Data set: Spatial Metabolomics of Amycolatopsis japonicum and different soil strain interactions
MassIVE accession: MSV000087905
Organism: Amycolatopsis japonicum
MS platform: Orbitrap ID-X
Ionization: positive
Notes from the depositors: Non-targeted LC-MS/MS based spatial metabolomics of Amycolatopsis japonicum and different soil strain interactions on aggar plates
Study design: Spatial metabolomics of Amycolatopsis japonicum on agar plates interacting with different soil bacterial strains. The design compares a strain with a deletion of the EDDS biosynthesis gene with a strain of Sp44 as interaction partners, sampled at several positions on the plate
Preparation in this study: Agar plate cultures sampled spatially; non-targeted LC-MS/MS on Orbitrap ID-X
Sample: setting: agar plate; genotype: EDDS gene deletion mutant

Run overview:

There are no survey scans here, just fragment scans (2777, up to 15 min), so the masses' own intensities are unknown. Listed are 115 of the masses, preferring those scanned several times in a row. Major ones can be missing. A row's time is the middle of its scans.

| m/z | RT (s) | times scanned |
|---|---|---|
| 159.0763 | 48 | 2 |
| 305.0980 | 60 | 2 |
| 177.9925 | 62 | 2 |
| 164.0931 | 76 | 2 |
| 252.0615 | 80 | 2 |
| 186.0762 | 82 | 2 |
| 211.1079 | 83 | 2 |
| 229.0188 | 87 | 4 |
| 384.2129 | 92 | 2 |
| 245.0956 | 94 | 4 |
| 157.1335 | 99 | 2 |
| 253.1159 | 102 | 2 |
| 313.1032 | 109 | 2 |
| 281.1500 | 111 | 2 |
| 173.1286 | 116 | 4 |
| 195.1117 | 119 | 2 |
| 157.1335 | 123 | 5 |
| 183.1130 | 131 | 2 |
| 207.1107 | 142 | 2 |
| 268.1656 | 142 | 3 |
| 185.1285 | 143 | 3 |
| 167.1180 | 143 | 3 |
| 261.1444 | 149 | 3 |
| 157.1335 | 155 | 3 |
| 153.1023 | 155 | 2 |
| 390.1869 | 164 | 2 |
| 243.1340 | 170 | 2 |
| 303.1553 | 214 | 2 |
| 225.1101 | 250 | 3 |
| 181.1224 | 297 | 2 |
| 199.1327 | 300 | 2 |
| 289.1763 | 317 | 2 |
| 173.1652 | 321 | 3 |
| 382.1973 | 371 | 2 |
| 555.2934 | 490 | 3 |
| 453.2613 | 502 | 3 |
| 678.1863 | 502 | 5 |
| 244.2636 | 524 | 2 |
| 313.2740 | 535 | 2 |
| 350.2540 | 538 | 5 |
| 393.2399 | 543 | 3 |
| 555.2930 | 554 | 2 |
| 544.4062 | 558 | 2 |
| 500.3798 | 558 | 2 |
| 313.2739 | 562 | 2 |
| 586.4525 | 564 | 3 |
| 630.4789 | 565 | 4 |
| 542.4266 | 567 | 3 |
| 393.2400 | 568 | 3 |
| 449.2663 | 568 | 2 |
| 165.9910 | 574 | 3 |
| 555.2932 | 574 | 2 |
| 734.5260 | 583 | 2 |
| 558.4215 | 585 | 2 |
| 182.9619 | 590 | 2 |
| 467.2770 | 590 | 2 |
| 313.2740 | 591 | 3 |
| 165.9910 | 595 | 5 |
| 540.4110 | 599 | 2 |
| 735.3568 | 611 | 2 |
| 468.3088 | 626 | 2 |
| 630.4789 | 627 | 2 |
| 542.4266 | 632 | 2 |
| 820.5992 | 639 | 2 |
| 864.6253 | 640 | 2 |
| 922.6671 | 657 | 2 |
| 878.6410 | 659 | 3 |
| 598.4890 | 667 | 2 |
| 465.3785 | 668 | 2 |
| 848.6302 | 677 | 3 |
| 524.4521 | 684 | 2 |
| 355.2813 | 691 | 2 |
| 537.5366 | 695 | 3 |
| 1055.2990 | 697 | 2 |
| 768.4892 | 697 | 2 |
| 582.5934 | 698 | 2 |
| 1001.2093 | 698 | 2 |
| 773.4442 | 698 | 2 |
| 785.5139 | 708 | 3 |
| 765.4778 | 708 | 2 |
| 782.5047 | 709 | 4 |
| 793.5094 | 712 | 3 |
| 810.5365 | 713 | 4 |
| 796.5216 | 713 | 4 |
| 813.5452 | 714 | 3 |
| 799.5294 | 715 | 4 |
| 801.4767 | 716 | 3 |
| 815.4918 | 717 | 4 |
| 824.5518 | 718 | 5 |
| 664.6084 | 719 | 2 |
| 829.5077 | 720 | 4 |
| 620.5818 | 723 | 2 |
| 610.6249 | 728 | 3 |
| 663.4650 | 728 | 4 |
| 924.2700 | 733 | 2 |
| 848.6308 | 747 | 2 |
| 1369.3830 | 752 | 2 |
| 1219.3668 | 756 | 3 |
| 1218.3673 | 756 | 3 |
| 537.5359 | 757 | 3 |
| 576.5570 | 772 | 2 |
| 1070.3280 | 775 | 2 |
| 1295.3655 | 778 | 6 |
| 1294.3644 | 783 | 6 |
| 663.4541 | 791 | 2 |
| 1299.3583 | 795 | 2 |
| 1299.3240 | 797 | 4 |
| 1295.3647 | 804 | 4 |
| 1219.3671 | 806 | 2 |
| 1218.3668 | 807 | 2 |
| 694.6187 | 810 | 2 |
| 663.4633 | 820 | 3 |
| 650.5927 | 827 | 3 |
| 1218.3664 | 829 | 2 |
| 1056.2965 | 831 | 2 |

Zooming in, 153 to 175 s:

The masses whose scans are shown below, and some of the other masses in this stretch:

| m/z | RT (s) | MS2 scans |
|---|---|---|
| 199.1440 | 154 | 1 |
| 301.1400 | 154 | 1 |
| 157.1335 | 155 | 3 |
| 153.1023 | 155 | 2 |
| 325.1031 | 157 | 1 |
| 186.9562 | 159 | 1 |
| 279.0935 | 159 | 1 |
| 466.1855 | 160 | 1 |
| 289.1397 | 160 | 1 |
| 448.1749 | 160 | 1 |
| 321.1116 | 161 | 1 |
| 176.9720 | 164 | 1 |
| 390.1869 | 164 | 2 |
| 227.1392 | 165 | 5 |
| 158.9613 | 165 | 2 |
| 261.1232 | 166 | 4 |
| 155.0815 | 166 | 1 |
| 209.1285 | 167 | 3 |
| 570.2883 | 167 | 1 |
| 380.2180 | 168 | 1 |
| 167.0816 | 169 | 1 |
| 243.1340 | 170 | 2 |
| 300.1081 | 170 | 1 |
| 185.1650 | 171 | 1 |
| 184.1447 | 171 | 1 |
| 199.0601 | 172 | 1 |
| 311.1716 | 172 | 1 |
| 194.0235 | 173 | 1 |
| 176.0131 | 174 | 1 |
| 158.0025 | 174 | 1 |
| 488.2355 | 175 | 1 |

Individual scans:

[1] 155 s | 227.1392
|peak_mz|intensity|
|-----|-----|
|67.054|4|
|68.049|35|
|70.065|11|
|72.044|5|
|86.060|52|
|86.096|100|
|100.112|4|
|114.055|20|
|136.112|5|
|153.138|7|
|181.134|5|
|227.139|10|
C11H18N2O3, [M+H]+: cyclo(L-Leu-L-4-Hyp) or an isomer (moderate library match). C1(=O)C(CC(C)C)NC(=O)C2CC(O)CN12. Compound class: Organic acids and derivatives > Carboxylic acids and derivatives.
Assigned peaks:
227.139 = C11H19N2O3+ precursor
153.138 = C9H17N2+ loss of C2H2O3
136.112 = C9H14N+ loss of C2H5NO3
114.055 = C5H8NO2+
86.096 = C5H12N+
86.060 = C4H8NO+
68.049 = C4H6N+

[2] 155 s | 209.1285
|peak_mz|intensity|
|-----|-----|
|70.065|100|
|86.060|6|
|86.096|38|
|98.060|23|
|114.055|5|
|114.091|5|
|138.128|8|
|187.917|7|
The ion is C11H17N2O2+. Likely class: Carboxylic acids and derivatives.
Assigned peaks:
138.128 = C9H16N+ loss of C2HNO2
114.091 = C6H12NO+ loss of C5H5NO
114.055 = C5H8NO2+ loss of C6H9N
98.060 = C5H8NO+
86.096 = C5H12N+
86.060 = C4H8NO+
70.065 = C4H8N+

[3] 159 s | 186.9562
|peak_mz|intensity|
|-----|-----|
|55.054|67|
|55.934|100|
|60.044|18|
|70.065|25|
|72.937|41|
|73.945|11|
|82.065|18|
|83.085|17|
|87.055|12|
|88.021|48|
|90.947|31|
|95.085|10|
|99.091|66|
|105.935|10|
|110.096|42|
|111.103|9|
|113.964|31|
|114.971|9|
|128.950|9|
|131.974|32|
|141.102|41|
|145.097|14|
Likely inorganic or metal-containing ion.

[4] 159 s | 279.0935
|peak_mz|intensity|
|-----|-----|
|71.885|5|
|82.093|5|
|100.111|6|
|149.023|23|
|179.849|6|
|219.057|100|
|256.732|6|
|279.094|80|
Ion formula probably C18H16OP+. A better scan would help confirm this. Some main peaks are unassigned, so the spectrum may be mixed.

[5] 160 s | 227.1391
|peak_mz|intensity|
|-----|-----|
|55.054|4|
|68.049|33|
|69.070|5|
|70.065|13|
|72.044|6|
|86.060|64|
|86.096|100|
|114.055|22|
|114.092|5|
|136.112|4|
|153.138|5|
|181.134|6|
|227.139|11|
Level 3: C11H18N2O3 | [M+H]+ | cyclo(L-Leu-L-4-Hyp) or isomer | CC(C)CC1NC(=O)C2CC(O)CN2C1=O.
Assigned peaks:
227.139 = C11H19N2O3+ precursor
181.134 = C10H17N2O+ loss of CH2O2
153.138 = C9H17N2+ loss of C2H2O3
136.112 = C9H14N+ loss of C2H5NO3
114.092 = C6H12NO+
114.055 = C5H8NO2+
86.096 = C5H12N+
86.060 = C4H8NO+
72.044 = C3H6NO+
70.065 = C4H8N+
69.070 = C5H9+
68.049 = C4H6N+

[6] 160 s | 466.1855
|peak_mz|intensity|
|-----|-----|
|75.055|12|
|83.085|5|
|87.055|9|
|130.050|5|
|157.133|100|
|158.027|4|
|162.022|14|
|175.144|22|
Candidate ion formulas, none certain: C18H32N3O9S+, score 0.50. If right, neutral C18H31N3O9S, [M+H]+. If C18H32N3O9S+: fragment formulas: 175.144 C8H19N2O2+, 162.022 C5H8NO3S+, 158.027 C6H8NO2S+, 157.133 C8H17N2O+, 130.050 C5H8NO3+, 87.055 C3H7N2O+, 83.085 C6H11+, 75.055 C2H7N2O+. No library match.

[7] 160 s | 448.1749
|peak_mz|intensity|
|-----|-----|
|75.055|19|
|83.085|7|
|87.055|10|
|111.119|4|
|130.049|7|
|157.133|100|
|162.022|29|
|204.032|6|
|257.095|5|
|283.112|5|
Candidate ion formulas, none certain: C18H30N3O8S+, score 0.68. If right, neutral C18H29N3O8S, [M+H]+. If C18H30N3O8S+: assigned product ions: 283.112 C9H19N2O8+, 257.095 C11H17N2O3S+, 204.032 C7H10NO4S+, 162.022 C5H8NO3S+, 157.133 C8H17N2O+, 130.049 C5H8NO3+, 87.055 C3H7N2O+, 83.085 C6H11+, 75.055 C2H7N2O+. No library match.

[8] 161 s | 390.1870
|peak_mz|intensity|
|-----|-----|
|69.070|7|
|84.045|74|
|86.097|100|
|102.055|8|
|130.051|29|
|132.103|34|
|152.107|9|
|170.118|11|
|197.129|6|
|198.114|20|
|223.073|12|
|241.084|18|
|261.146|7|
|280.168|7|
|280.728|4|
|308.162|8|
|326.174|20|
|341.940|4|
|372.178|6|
Tentatively Glu-Glu-Leu, CC(C)CC(NC(=O)C(CCC(=O)O)NC(=O)C(N)CCC(=O)O)C(=O)O or a related isomer (C16H27N3O8, [M+H]+). Likely class: Polypeptides. A better scan would help confirm this.
Ranked candidates for C16H27N3O8 [M+H]+:
Glu-Glu-Leu, CC(C)CC(NC(=O)C(CCC(=O)O)NC(=O)C(N)CCC(=O)O)C(=O)O, p=27%
Glu-Glu-Ile, CCC(C)C(NC(=O)C(CCC(=O)O)NC(=O)C(N)CCC(=O)O)C(=O)O, p=5%
other, p=68%
Assigned peaks:
241.084 = C13H11N3O2+•
197.129 = C10H17N2O2+
170.118 = C9H16NO2+
152.107 = C9H14NO+
132.103 = C6H14NO2+
130.051 = C5H8NO3+
102.055 = C4H8NO2+
86.097 = C5H12N+
84.045 = C4H6NO+
69.070 = C5H9+

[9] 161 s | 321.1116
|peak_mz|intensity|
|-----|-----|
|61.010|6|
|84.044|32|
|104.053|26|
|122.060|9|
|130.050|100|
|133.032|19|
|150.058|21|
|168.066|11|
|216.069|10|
Likely formula C12H20N2O6S ([M+H]+, ion C12H21N2O6S+). Likely class: Carboxylic acids and derivatives.
Ranked candidates for C12H20N2O6S [M+H]+:
CSCCC(NC(=O)CCC(NC(C)=O)C(=O)O)C(=O)O (in silico), p=22%
other, p=78%
Assigned peaks:
216.069 = C9H14NO3S+
168.066 = C8H10NO3+
150.058 = C5H12NO2S+
133.032 = C5H9O2S+
130.050 = C5H8NO3+
122.060 = C7H8NO+
104.053 = C4H10NS+
84.044 = C4H6NO+
61.010 = C2H5S+

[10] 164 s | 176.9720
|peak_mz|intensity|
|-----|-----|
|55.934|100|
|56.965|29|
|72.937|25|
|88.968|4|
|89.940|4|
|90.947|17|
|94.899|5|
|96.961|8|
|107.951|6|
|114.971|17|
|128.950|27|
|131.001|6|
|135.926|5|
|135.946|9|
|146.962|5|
Likely inorganic or metal-containing ion.

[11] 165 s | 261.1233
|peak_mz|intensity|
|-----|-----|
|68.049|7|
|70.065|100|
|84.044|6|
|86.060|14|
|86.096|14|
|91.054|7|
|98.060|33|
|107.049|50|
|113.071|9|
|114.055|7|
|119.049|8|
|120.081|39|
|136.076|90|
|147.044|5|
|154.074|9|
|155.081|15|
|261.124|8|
cyclo(tyrosyl-prolyl), C14H16N2O3, [M+H]+, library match (level 2). SMILES O=C1C(Cc2ccc(O)cc2)N=C(O)C2CCCN12. (Organic acids and derivatives > Carboxylic acids and derivatives).
Assigned peaks:
261.124 = C14H17N2O3+ precursor
155.081 = C7H11N2O2+ from *C1N=C(O)C2CCCN2C1=O
147.044 = C9H7O2+
136.076 = C8H10NO+ tyrosine immonium
119.049 = C8H7O+
113.071 = C5H9N2O+
107.049 = C7H7O+ hydroxybenzyl
98.060 = C5H8NO+
70.065 = C4H8N+ pyrrolinium (proline/pyrrolidine immonium)

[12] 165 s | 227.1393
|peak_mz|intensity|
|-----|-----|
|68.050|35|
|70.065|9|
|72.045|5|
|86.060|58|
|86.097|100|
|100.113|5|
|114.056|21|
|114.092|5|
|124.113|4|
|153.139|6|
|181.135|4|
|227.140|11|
Formula C11H18N2O3, ion [M+H]+. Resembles cyclo(L-Leu-L-4-Hyp) (CC(C)CC1NC(=O)C2CC(O)CN2C1=O) but not peak for peak; possibly an isomer. Belongs to Organic acids and derivatives > Carboxylic acids and derivatives.
Assigned peaks:
227.140 = C11H19N2O3+ precursor
153.139 = C9H17N2+ loss of C2H2O3
124.113 = C8H14N+
114.092 = C6H12NO+
114.056 = C5H8NO2+
86.097 = C5H12N+
86.060 = C4H8NO+
72.045 = C3H6NO+
70.065 = C4H8N+
68.050 = C4H6N+

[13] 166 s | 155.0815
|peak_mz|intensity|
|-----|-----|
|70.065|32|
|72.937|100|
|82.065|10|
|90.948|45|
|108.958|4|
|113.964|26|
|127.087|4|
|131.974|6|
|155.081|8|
Ion formula probably C7H11N2O2+. Some main peaks are unassigned, so the spectrum may be mixed.

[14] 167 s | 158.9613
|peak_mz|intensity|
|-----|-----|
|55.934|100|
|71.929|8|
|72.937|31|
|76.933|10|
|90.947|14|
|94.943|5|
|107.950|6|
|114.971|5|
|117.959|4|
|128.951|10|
Likely salt cluster ion.

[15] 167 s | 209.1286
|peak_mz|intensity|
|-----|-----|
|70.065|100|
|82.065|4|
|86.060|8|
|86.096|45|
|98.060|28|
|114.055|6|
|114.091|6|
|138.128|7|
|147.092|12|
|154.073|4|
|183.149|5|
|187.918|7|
The ion is C11H17N2O2+. Likely class: Carboxylic acids and derivatives.
Assigned peaks:
147.092 = C9H11N2+ loss of C2H6O2
138.128 = C9H16N+ loss of C2HNO2
114.091 = C6H12NO+ loss of C5H5NO
114.055 = C5H8NO2+ loss of C6H9N
98.060 = C5H8NO+
86.096 = C5H12N+
86.060 = C4H8NO+
82.065 = C5H8N+
70.065 = C4H8N+

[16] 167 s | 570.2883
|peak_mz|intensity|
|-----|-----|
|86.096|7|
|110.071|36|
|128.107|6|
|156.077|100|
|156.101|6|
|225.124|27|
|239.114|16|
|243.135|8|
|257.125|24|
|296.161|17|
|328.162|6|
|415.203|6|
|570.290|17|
Likely formula C24H39N7O9 ([M+H]+, ion C24H40N7O9+). Likely class: Polypeptides.
Assigned peaks:
570.290 = C24H40N7O9+ precursor
328.162 = C13H22N5O5+
296.161 = C15H18N7+
257.125 = C10H17N4O4+
243.135 = C12H15N6+
239.114 = C10H15N4O3+
225.124 = C11H17N2O3+
156.101 = C8H14NO2+
156.077 = C6H10N3O2+
128.107 = C7H14NO+
110.071 = C5H8N3+
86.096 = C5H12N+

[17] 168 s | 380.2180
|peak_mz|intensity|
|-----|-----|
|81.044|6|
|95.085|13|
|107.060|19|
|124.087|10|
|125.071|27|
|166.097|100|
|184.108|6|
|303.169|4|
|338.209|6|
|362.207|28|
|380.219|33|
Likely formula C19H29N3O5 ([M+H]+, ion C19H30N3O5+).
Assigned peaks:
380.219 = C19H30N3O5+ precursor
362.207 = C19H28N3O4+ loss of H2O
303.169 = C17H23N2O3+ loss of C2H7NO2
184.108 = C8H14N3O2+
166.097 = C8H12N3O+
125.071 = C6H9N2O+
124.087 = C6H10N3+
107.060 = C6H7N2+
95.085 = C7H11+
81.044 = C4H5N2+

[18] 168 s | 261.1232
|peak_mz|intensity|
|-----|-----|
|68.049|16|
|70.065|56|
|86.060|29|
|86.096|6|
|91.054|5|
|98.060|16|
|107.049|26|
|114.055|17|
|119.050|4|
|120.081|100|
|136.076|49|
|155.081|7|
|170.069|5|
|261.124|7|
The ion is C14H17N2O3+. Likely class: Carboxylic acids and derivatives.
Assigned peaks:
261.124 = C14H17N2O3+ precursor
155.081 = C7H11N2O2+
136.076 = C8H10NO+
120.081 = C8H10N+
119.050 = C8H7O+
114.055 = C5H8NO2+
107.049 = C7H7O+
98.060 = C5H8NO+
91.054 = C7H7+
86.096 = C5H12N+
86.060 = C4H8NO+
70.065 = C4H8N+
68.049 = C4H6N+

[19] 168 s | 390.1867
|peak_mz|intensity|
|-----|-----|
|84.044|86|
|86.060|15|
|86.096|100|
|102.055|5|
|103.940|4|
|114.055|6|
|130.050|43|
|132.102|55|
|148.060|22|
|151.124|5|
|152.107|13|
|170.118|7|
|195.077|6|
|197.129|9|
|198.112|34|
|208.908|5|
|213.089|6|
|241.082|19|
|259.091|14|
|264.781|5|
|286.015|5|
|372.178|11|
Likely formula C16H27N3O8 ([M+H]+, ion C16H28N3O8+). Likely class: Carboxylic acids and derivatives.
Assigned peaks:
259.091 = C10H15N2O6+
241.082 = C10H13N2O5+
198.112 = C10H16NO3+
197.129 = C10H17N2O2+
195.077 = C9H11N2O3+
170.118 = C9H16NO2+
152.107 = C9H14NO+
148.060 = C5H10NO4+
132.102 = C6H14NO2+
130.050 = C5H8NO3+
114.055 = C5H8NO2+
102.055 = C4H8NO2+
86.096 = C5H12N+
86.060 = C4H8NO+
84.044 = C4H6NO+

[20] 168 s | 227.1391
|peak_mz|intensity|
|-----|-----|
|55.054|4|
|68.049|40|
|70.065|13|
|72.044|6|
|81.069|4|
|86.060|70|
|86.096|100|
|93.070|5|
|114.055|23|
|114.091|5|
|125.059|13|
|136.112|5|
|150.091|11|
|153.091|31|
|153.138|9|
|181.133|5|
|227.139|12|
Tentative: cyclo(L-Leu-L-4-Hyp) (C11H18N2O3, [M+H]+), CC(C)CC1NC(=O)C2CC(O)CN2C1=O, or a close isomer. Compound class: Carboxylic acids and derivatives.
Assigned peaks:
227.139 = C11H19N2O3+ precursor
181.133 = C10H17N2O+ loss of CH2O2
153.138 = C9H17N2+ loss of C2H2O3
136.112 = C9H14N+ loss of C2H5NO3
114.091 = C6H12NO+
114.055 = C5H8NO2+
93.070 = C7H9+
86.096 = C5H12N+
86.060 = C4H8NO+
81.069 = C6H9+
72.044 = C3H6NO+
70.065 = C4H8N+
68.049 = C4H6N+

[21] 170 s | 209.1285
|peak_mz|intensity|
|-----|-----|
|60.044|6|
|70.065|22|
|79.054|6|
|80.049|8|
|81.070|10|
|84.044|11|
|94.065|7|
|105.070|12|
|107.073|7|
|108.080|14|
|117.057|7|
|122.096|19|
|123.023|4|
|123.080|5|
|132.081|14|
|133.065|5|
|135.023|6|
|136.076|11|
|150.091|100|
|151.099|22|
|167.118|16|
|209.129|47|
The ion is C11H17N2O2+.
Assigned peaks:
209.129 = C11H17N2O2+ precursor
167.118 = C9H15N2O+ loss of C2H2O
151.099 = C9H13NO+•
150.091 = C9H12NO+ loss of C2H5NO
136.076 = C8H10NO+ loss of C3H7NO
133.065 = C9H9O+ loss of C2H8N2O
132.081 = C9H10N+ loss of C2H7NO2
123.080 = C8H11O+ loss of C3H6N2O
122.096 = C8H12N+ loss of C3H5NO2
108.080 = C7H10N+
105.070 = C8H9+
94.065 = C6H8N+
84.044 = C4H6NO+
81.070 = C6H9+
80.049 = C5H6N+
79.054 = C6H7+
70.065 = C4H8N+
60.044 = C2H6NO+

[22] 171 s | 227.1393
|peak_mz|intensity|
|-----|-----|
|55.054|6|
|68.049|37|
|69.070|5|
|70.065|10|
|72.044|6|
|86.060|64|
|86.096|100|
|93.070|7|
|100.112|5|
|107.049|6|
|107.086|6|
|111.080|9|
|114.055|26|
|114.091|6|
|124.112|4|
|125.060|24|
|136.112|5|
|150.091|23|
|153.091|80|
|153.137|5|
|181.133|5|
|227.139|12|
Likely formula C11H18N2O3 ([M+H]+, ion C11H19N2O3+). Likely class: Carboxylic acids and derivatives.
Ranked candidates for C11H18N2O3 [M+H]+:
CC(C)CC1NC(=O)C2C(O)CCN2C1=O, p=11%
other, p=89%
Assigned peaks:
227.139 = C11H19N2O3+ precursor
181.133 = C10H17N2O+ loss of CH2O2
153.137 = C9H17N2+ loss of C2H2O3
153.091 = C9H13O2+ loss of C2H6N2O
150.091 = C9H12NO+ loss of C2H7NO2
136.112 = C9H14N+ loss of C2H5NO3
125.060 = C7H9O2+
124.112 = C8H14N+
114.091 = C6H12NO+
114.055 = C5H8NO2+
111.080 = C7H11O+
107.086 = C8H11+
107.049 = C7H7O+
100.112 = C6H14N+
93.070 = C7H9+
86.096 = C5H12N+
86.060 = C4H8NO+
72.044 = C3H6NO+
70.065 = C4H8N+
69.070 = C5H9+
68.049 = C4H6N+
55.054 = C4H7+

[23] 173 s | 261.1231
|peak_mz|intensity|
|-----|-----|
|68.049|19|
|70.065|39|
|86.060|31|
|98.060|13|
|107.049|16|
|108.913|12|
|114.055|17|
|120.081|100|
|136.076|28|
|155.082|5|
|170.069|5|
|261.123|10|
The ion is C14H17N2O3+. Likely class: Carboxylic acids and derivatives.
Assigned peaks:
261.123 = C14H17N2O3+ precursor
155.082 = C7H11N2O2+
136.076 = C8H10NO+
120.081 = C8H10N+
114.055 = C5H8NO2+
107.049 = C7H7O+
98.060 = C5H8NO+
86.060 = C4H8NO+
70.065 = C4H8N+
68.049 = C4H6N+

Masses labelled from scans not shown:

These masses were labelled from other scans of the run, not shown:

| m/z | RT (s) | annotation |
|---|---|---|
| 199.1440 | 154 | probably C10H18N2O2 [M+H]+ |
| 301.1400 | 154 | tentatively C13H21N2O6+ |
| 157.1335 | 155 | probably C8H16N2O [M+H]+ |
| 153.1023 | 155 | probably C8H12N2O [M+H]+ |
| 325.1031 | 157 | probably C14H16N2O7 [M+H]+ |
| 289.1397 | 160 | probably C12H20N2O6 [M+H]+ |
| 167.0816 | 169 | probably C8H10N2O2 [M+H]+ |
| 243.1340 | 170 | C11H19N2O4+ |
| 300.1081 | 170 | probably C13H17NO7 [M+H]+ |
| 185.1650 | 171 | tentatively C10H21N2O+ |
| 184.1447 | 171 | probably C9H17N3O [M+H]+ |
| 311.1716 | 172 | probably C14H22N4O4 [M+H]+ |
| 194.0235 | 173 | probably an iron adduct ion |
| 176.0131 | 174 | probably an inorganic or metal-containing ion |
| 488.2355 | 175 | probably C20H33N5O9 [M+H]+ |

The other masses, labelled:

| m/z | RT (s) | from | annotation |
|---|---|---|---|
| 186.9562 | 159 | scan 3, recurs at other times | probably an inorganic or metal-containing ion (perhaps background, or a peak's tail) |
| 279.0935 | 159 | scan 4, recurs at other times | tentatively C18H16OP+ (the spectrum may be mixed) (perhaps background, or a peak's tail) |
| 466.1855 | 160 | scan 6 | unassigned |
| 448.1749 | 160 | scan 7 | unassigned |
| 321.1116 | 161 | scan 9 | probably C12H20N2O6S [M+H]+ |
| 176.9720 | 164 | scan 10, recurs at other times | probably an inorganic or metal-containing ion (perhaps background, or a peak's tail) |
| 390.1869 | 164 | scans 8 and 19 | tentatively Glu-Glu-Leu or an isomer, C16H27N3O8 [M+H]+ |
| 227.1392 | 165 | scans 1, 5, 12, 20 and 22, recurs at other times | tentatively cyclo(L-Leu-L-4-Hyp) or an isomer, C11H18N2O3 [M+H]+ (perhaps background, or a peak's tail) |
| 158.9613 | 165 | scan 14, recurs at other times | probably a salt cluster ion (perhaps background, or a peak's tail) |
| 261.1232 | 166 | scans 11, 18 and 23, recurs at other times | putatively cyclo(tyrosyl-prolyl), C14H16N2O3 [M+H]+ (perhaps background, or a peak's tail) |
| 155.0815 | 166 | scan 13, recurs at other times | tentatively C7H11N2O2+ (the spectrum may be mixed) (perhaps background, or a peak's tail) |
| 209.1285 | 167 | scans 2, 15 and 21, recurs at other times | C11H17N2O2+ (perhaps background, or a peak's tail) |
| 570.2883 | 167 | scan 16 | probably C24H39N7O9 [M+H]+ |
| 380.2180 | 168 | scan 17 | probably C19H29N3O5 [M+H]+ |
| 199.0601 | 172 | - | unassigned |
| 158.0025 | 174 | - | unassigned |